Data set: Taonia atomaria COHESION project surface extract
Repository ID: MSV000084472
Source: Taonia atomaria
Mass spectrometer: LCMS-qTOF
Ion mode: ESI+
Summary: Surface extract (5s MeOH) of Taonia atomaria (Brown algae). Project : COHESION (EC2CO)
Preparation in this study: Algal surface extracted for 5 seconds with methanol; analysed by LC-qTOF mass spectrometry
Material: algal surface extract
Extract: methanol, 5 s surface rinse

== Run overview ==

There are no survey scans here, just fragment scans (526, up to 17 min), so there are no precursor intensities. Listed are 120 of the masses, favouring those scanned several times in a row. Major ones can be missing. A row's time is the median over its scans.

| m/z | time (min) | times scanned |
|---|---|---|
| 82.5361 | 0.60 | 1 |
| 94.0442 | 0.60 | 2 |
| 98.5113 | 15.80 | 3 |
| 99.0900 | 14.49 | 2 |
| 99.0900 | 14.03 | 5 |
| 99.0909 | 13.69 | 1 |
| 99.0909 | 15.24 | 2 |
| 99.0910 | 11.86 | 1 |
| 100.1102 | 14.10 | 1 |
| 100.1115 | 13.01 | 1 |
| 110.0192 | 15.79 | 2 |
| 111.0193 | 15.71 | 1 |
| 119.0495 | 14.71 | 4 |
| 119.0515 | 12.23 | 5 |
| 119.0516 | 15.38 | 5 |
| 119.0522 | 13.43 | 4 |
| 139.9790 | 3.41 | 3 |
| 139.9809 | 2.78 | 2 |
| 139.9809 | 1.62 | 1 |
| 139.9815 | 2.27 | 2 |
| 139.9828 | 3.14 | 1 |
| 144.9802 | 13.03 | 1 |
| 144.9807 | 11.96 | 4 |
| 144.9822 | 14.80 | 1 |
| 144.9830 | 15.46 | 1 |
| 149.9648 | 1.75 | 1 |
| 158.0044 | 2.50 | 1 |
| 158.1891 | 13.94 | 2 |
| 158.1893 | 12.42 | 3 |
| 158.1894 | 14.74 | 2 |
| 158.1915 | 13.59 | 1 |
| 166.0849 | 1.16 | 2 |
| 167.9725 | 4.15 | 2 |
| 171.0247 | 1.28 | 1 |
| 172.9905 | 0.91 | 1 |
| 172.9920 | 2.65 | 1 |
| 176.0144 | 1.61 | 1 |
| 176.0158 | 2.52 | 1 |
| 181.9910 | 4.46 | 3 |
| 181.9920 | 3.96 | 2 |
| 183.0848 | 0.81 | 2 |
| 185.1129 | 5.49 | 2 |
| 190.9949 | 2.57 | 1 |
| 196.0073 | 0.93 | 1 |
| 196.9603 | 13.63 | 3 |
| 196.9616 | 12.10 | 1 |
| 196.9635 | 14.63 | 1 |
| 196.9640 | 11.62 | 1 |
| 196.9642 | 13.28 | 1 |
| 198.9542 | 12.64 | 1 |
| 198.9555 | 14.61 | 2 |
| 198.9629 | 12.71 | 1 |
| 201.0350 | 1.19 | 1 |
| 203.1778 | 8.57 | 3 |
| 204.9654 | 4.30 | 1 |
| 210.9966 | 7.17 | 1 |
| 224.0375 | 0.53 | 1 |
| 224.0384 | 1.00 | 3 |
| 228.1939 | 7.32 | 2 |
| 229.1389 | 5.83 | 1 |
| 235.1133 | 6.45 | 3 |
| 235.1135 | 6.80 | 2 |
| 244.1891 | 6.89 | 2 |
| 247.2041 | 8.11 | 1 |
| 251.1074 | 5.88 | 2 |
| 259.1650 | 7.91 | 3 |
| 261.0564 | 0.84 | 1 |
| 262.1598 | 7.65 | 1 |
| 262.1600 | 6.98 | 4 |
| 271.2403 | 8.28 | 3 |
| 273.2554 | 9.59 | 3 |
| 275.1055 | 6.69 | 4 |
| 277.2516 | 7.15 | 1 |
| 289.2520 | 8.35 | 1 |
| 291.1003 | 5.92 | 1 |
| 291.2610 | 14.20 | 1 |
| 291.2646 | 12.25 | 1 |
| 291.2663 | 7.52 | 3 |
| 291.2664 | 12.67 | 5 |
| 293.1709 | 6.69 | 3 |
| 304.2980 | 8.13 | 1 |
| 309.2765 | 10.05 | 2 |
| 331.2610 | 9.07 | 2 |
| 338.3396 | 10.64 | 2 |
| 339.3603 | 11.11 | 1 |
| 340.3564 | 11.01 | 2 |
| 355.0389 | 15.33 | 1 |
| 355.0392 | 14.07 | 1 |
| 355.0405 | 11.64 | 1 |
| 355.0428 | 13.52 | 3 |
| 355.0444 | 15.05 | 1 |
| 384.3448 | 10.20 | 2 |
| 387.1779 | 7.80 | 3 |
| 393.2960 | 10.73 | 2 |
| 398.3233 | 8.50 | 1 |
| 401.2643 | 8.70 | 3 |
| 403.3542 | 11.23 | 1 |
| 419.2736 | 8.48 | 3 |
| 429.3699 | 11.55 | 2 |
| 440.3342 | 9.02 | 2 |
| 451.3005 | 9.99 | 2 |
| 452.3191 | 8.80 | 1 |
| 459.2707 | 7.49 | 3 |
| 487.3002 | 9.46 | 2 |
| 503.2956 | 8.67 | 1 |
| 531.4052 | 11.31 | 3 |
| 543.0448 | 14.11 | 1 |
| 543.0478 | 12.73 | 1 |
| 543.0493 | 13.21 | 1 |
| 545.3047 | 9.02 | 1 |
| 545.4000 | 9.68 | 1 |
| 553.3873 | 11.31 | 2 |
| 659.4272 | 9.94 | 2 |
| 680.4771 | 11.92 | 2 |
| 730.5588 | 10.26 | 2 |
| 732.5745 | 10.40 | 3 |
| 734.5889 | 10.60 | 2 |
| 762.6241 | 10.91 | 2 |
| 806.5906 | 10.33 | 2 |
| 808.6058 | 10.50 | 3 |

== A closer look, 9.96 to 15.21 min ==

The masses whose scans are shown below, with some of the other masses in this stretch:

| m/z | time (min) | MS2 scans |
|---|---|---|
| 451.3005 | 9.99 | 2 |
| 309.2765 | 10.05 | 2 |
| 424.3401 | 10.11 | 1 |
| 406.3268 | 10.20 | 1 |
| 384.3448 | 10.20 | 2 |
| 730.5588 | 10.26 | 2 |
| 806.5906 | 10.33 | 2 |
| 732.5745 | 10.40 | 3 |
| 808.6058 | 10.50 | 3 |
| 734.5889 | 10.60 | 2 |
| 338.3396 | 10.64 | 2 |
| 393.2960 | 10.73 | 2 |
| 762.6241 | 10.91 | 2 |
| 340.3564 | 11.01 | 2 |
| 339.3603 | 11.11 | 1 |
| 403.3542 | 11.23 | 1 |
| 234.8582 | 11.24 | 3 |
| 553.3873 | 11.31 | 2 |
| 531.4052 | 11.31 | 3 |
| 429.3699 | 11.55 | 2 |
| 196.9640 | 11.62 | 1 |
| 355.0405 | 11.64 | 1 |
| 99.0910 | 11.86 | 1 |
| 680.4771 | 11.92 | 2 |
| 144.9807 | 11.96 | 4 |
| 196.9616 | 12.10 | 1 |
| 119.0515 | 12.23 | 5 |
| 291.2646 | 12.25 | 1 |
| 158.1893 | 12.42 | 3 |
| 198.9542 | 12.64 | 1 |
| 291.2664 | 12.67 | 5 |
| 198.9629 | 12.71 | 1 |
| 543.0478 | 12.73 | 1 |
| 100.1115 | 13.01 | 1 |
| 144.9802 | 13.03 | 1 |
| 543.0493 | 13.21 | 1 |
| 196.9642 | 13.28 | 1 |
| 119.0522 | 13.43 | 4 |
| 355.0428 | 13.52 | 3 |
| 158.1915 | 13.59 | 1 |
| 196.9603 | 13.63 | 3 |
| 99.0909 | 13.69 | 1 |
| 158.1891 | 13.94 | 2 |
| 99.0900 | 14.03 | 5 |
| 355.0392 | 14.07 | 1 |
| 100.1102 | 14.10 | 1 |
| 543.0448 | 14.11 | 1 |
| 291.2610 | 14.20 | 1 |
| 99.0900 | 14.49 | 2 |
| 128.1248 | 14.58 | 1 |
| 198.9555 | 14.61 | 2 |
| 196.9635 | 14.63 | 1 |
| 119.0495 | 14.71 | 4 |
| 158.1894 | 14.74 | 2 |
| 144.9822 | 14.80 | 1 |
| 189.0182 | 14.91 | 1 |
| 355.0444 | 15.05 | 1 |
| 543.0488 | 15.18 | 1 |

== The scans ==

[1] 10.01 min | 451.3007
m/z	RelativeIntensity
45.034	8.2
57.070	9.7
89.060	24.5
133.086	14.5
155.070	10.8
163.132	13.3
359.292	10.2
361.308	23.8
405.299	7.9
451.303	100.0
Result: Likely formula C24H44O6 ([M+Na]+, ion C24H44NaO6+). This scan alone may not settle the call. (p = 0.86).
Peak assignments: 451.303 C24H44NaO6+ (precursor); 405.299 C23H42NaO4+; 359.292 C22H40NaO2+; 163.132 C8H19O3+; 155.070 C8H11O3+; 57.070 C4H9+; 45.034 C2H5O+

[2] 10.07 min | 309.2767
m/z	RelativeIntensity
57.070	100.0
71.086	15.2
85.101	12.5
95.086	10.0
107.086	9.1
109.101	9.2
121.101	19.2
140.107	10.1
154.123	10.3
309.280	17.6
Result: Likely formula C20H36O2 ([M+H]+, ion C20H37O2+). (p = 0.79).
Peak assignments: 309.280 C20H37O2+ (precursor); 121.101 C9H13+; 109.101 C8H13+; 107.086 C8H11+; 95.086 C7H11+; 85.101 C6H13+; 71.086 C5H11+; 57.070 C4H9+

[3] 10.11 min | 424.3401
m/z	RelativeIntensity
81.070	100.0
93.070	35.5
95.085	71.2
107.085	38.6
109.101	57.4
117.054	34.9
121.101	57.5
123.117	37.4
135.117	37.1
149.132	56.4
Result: Composition C25H46NO4+; not identified further. (p = 1.00).
Peak assignments: 149.132 C11H17+; 135.117 C10H15+; 123.117 C9H15+; 121.101 C9H13+; 117.054 C5H9O3+; 109.101 C8H13+; 107.085 C8H11+; 95.085 C7H11+; 93.070 C7H9+; 81.070 C6H9+

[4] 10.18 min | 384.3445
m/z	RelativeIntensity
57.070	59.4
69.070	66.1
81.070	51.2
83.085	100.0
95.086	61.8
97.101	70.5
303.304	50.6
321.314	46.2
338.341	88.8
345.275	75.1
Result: Likely formula C23H45NO3 ([M+H]+, ion C23H46NO3+). (p = 0.93).
Ranked candidates for C23H45NO3 [M+H]+: 23-amino-23-oxotricosanoic acid, NC(=O)CCCCCCCCCCCCCCCCCCCCCC(=O)O: 0.14; other: 0.86
Peak assignments: 338.341 C22H44NO+; 321.314 C22H41O+; 303.304 C22H39+; 97.101 C7H13+; 95.086 C7H11+; 83.085 C6H11+; 81.070 C6H9+; 69.070 C5H9+; 57.070 C4H9+

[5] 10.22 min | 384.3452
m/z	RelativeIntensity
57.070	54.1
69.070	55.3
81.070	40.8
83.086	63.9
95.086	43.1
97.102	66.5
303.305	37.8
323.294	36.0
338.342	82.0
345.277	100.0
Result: Likely formula C23H45NO3 ([M+H]+, ion C23H46NO3+). (p = 0.92).
Ranked candidates for C23H45NO3 [M+H]+: 23-amino-23-oxotricosanoic acid, NC(=O)CCCCCCCCCCCCCCCCCCCCCC(=O)O: 0.14; other: 0.86
Peak assignments: 338.342 C22H44NO+; 323.294 C21H39O2+; 303.305 C22H39+; 97.102 C7H13+; 95.086 C7H11+; 83.086 C6H11+; 81.070 C6H9+; 69.070 C5H9+; 57.070 C4H9+

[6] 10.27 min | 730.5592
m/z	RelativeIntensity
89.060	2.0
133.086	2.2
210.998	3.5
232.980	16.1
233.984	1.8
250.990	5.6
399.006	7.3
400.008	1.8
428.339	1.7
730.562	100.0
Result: Fragments with one fitting formula: 133.086 C6H13O3+, 89.060 C4H9O2+.

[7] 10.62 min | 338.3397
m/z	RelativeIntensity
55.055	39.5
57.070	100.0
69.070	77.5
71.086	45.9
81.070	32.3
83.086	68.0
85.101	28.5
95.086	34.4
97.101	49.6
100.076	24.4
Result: Likely formula C22H43NO ([M+H]+, ion C22H44NO+). (p = 0.88). Class: Fatty Acyls.
Peak assignments: 100.076 C5H10NO+; 97.101 C7H13+; 95.086 C7H11+; 85.101 C6H13+; 83.086 C6H11+; 81.070 C6H9+; 71.086 C5H11+; 69.070 C5H9+; 57.070 C4H9+; 55.055 C4H7+

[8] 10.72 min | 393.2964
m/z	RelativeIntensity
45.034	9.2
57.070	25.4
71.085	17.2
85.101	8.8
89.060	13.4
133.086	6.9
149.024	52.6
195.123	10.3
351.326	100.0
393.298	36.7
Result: Tentative composition C22H42NaO4+.

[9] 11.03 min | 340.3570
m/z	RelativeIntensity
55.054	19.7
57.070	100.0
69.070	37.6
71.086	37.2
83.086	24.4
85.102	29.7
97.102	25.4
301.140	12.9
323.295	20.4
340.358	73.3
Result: Ranked ion formulas (unconfirmed): C22H46NO+, score 0.40. Fragments with one fitting formula: 97.102 C7H13+, 85.102 C6H13+, 83.086 C6H11+, 71.086 C5H11+, 69.070 C5H9+, 57.070 C4H9+, 55.054 C4H7+.

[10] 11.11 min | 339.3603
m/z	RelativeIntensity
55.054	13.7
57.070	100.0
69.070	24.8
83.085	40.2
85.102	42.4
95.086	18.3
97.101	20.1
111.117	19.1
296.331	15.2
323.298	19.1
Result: Ranked ion formulas (unconfirmed): C23H47O+, score 0.78. Top candidate: [M+H]+ of C23H46O. Under C23H47O+: fragment formulas: 111.117 C8H15+, 97.101 C7H13+, 95.086 C7H11+, 85.102 C6H13+, 83.085 C6H11+, 69.070 C5H9+, 57.070 C4H9+, 55.054 C4H7+.

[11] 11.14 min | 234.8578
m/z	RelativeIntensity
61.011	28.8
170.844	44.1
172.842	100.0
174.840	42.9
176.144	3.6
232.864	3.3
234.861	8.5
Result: Reads as inorganic or metal-containing ion. (p = 0.80)

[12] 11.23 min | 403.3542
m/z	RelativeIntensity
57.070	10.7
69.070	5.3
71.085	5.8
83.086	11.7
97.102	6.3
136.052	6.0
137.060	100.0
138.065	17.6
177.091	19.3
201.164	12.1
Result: Putatively delta-Tocopherol (C27H46O2, [M+H]+): Cc1cc(O)cc2c1OC(C)(CCCC(C)CCCC(C)CCCC(C)C)CC2 Chain, branch and double-bond positions are not determined.
Peak assignments: 177.091 C11H13O2+; 137.060 C8H9O2+; 97.102 C7H13+; 83.086 C6H11+; 71.085 C5H11+; 69.070 C5H9+; 57.070 C4H9+

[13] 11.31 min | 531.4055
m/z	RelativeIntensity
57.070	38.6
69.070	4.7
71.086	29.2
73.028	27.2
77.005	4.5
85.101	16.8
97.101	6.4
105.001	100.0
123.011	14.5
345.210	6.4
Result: Likely CCCCCCCCCCCCOC(=O)CCSCCC(=O)OCCCCCCC(O)CCCCC or a close isomer (C30H58O5S, [M+H]+). (p = 0.86).
Peak assignments: 345.210 C18H33O4S+; 123.011 C3H7O3S+; 105.001 C3H5O2S+; 97.101 C7H13+; 85.101 C6H13+; 77.005 C2H5OS+; 73.028 C3H5O2+; 71.086 C5H11+; 69.070 C5H9+; 57.070 C4H9+

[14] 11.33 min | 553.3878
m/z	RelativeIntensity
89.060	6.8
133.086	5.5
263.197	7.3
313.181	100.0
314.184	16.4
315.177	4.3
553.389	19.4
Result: Appears at about the same time as scan 13, and the two masses fit one molecule, C30H58O5S, as [M+H]+ there and [M+Na]+ here. So this ion is probably C30H58NaO5S+.
Ranked candidates for C30H58O5S [M+Na]+: Didodecyl 3,3'-sulphinylbispropionate, CCCCCCCCCCCCOC(=O)CC[S+]([O-])CCC(=O)OCCCCCCCCCCCC: 0.37; other: 0.63
Peak assignments: 553.389 C30H58NaO5S+ (precursor); 313.181 C15H30NaO3S+; 263.197 C15H28NaO2+

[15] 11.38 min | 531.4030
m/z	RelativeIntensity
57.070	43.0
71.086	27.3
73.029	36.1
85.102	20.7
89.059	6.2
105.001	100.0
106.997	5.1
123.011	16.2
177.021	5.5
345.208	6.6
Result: Likely CCCCCCCCCCCCOC(=O)CCSCCC(=O)OCCCCCCC(O)CCCCC or a close isomer (C30H58O5S, [M+H]+). (p = 0.83).
Peak assignments: 345.208 C18H33O4S+; 177.021 C6H9O4S+; 123.011 C3H7O3S+; 106.997 C2H3O5+; 105.001 C3H5O2S+; 85.102 C6H13+; 73.029 C3H5O2+; 71.086 C5H11+; 57.070 C4H9+

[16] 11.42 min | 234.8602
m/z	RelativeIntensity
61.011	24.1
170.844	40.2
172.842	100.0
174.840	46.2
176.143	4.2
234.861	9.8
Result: Reads as inorganic or metal-containing ion. (p = 0.80)

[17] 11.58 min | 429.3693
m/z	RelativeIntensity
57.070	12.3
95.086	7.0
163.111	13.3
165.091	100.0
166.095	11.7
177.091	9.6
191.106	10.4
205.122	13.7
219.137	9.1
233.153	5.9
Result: Composition C29H49O2+; not identified further. (p = 0.99).
Ranked candidates: Cc1c(C)c2c(c(C)c1O)C=CC(C)(CCCC(C)CCCC(C)CCCC(C)C)O2 as [M+H]+: 0.12; Tocopherylquinone, CC1=C(C)C(=O)C(CCC(C)(O)CCCC(C)CCCC(C)CCCC(C)C)=C(C)C1=O as [M+H-H2O]+: 0.09; Cc1c(C)c2c(c(C)c1O)CCC(C)(CCCC(C)CCCC(C)CCCC(C)(C)O)O2 as [M+H-H2O]+: 0.04; 13-hydroxy-alpha-tocopherol, Cc1c(C)c2c(c(C)c1O)CCC(C)(CCCC(C)CCCC(C)CCCC(C)CO)O2 as [M+H-H2O]+: 0.03; other: 0.72
Peak assignments: 233.153 C15H21O2+; 219.137 C14H19O2+; 205.122 C13H17O2+; 191.106 C12H15O2+; 177.091 C11H13O2+; 165.091 C10H13O2+; 163.111 C11H15O+; 95.086 C7H11+; 57.070 C4H9+

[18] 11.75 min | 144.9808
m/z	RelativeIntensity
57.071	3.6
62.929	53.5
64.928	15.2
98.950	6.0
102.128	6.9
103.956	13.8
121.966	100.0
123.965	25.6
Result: Reads as inorganic or metal-containing ion. (p = 0.80)

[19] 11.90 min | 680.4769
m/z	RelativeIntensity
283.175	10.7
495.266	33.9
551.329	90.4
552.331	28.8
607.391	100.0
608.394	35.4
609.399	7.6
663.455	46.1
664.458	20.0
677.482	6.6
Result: Likely Tris(2,4-di-tert-butylphenyl)phosphate, CC(C)(C)c1ccc(OP(=O)(Oc2ccc(C(C)(C)C)cc2C(C)(C)C)Oc2ccc(C(C)(C)C)cc2C(C)(C)C)c(C(C)(C)C)c1 (C42H63O4P, [M+NH4]+). (p = 0.79).
Ranked candidates for C42H63O4P [M+NH4]+: Tris(2,4-di-tert-butylphenyl)phosphate, CC(C)(C)c1ccc(OP(=O)(Oc2ccc(C(C)(C)C)cc2C(C)(C)C)Oc2ccc(C(C)(C)C)cc2C(C)(C)C)c(C(C)(C)C)c1: 0.79; other: 0.21
Peak assignments: 663.455 C42H64O4P+; 607.391 C38H56O4P+; 551.329 C34H48O4P+; 495.266 C30H40O4P+

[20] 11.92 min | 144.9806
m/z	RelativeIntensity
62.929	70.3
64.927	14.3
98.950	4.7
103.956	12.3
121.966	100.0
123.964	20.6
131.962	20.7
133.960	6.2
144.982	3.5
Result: Reads as inorganic or metal-containing ion. (p = 0.80)

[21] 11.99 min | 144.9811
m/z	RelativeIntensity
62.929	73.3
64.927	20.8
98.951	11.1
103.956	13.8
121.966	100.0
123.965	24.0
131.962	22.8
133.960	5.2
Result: Reads as inorganic or metal-containing ion. (p = 0.80)

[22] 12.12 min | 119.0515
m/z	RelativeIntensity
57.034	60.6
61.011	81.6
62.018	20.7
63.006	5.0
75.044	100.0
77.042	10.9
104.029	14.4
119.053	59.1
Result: Composition C5H11OS+; not identified further. (p = 0.98). Class: Organooxygen compounds.
Peak assignments: 119.053 C5H11OS+ (precursor); 77.042 C3H9S+; 61.011 C2H5S+; 57.034 C3H5O+

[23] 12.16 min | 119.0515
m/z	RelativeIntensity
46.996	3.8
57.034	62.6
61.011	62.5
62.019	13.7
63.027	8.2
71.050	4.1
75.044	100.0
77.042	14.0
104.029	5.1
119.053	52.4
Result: Composition C5H11OS+; not identified further. (p = 0.98).
Peak assignments: 119.053 C5H11OS+ (precursor); 77.042 C3H9S+; 71.050 C4H7O+; 63.027 C2H7S+; 61.011 C2H5S+; 57.034 C3H5O+

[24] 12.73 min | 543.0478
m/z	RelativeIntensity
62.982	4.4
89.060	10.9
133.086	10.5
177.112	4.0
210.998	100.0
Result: Fragments with one fitting formula: 133.086 C6H13O3+, 89.060 C4H9O2+.

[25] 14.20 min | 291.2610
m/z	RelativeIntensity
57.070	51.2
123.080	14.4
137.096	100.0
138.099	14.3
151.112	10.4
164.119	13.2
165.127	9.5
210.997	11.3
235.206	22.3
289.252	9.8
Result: Fragments with one fitting formula: 57.070 C4H9+.

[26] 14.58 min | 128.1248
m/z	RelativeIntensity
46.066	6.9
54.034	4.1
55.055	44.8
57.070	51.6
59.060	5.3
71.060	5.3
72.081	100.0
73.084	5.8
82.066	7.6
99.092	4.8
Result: Likely formula C7H14N2 ([M+H]+, ion C7H15N2+). What was isolated is the M+1 isotope of that ion. (p = 0.73)

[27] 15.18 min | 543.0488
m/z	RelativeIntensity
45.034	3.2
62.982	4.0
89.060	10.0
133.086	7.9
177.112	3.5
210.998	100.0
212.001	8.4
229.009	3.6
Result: Fragments with one fitting formula: 133.086 C6H13O3+, 89.060 C4H9O2+.

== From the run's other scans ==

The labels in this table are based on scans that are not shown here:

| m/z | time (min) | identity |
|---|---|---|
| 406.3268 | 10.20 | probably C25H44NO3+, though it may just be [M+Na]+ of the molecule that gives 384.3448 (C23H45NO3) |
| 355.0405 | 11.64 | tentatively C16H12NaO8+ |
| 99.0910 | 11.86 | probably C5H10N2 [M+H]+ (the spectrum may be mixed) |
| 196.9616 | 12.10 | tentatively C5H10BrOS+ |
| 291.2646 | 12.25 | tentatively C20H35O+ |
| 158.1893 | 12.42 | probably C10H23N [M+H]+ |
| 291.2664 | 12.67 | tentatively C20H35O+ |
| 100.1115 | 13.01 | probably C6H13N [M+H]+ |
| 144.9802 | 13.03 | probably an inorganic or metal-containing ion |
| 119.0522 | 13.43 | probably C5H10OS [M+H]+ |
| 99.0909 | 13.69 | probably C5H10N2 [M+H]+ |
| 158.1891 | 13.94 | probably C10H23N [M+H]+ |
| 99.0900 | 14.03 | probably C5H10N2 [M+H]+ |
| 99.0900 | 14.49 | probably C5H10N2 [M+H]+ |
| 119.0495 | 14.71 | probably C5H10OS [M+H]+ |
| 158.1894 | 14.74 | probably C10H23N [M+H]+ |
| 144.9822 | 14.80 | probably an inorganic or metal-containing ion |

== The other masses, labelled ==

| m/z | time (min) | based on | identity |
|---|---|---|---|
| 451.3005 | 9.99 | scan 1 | probably C24H44O6 [M+Na]+ |
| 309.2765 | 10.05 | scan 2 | probably C20H36O2 [M+H]+ |
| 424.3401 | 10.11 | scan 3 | C25H46NO4+ |
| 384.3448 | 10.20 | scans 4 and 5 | probably C23H45NO3 [M+H]+ |
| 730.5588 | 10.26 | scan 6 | unassigned |
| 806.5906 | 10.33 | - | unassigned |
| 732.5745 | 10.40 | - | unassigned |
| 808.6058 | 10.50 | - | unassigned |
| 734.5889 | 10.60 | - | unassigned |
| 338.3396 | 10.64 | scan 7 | probably C22H43NO [M+H]+ |
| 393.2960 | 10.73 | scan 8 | tentatively C22H42NaO4+ |
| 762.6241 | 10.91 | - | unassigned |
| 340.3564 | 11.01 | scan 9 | unassigned |
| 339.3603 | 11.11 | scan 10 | unassigned |
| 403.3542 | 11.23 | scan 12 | putatively delta-Tocopherol or an isomer, C27H46O2 [M+H]+ |
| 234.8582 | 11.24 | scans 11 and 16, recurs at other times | probably an inorganic or metal-containing ion (perhaps background, or a peak's tail) |
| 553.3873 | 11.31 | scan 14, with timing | probably [M+Na]+ of the molecule that gives 531.4052 (likely CCCCCCCCCCCCOC(=O)CCSCCC(=O)OCCCCCCC(O)CCCCC or an isomer), usually a lab contaminant |
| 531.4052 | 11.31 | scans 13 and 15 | likely CCCCCCCCCCCCOC(=O)CCSCCC(=O)OCCCCCCC(O)CCCCC or an isomer, C30H58O5S [M+H]+, usually a lab contaminant |
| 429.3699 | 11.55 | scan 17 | C29H49O2+ |
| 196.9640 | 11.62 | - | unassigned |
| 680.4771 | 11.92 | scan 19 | likely Tris(2,4-di-tert-butylphenyl)phosphate, C42H63O4P [M+NH4]+, usually a lab contaminant |
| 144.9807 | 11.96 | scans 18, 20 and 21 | probably an inorganic or metal-containing ion |
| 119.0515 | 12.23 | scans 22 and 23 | C5H11OS+ |
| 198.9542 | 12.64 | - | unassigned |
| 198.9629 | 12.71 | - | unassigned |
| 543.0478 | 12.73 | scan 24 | unassigned |
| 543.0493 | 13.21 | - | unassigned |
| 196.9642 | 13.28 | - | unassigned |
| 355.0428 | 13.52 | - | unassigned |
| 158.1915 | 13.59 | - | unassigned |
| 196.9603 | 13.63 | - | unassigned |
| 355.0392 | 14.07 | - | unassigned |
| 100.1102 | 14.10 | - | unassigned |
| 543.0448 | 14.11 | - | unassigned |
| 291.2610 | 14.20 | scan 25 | unassigned |
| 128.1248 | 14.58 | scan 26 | perhaps an isotope peak of C7H15N2+ |
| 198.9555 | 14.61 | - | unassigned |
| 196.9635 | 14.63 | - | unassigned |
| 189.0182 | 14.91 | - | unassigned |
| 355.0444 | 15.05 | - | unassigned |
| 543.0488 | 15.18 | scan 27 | unassigned |

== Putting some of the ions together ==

- At 11.31 min, 2 masses probably come from one molecule, likely CCCCCCCCCCCCOC(=O)CCSCCC(=O)OCCCCCCC(O)CCCCC or an isomer (C30H58O5S), usually a lab contaminant: 531.4052 [M+H]+ and 553.3873 [M+Na]+.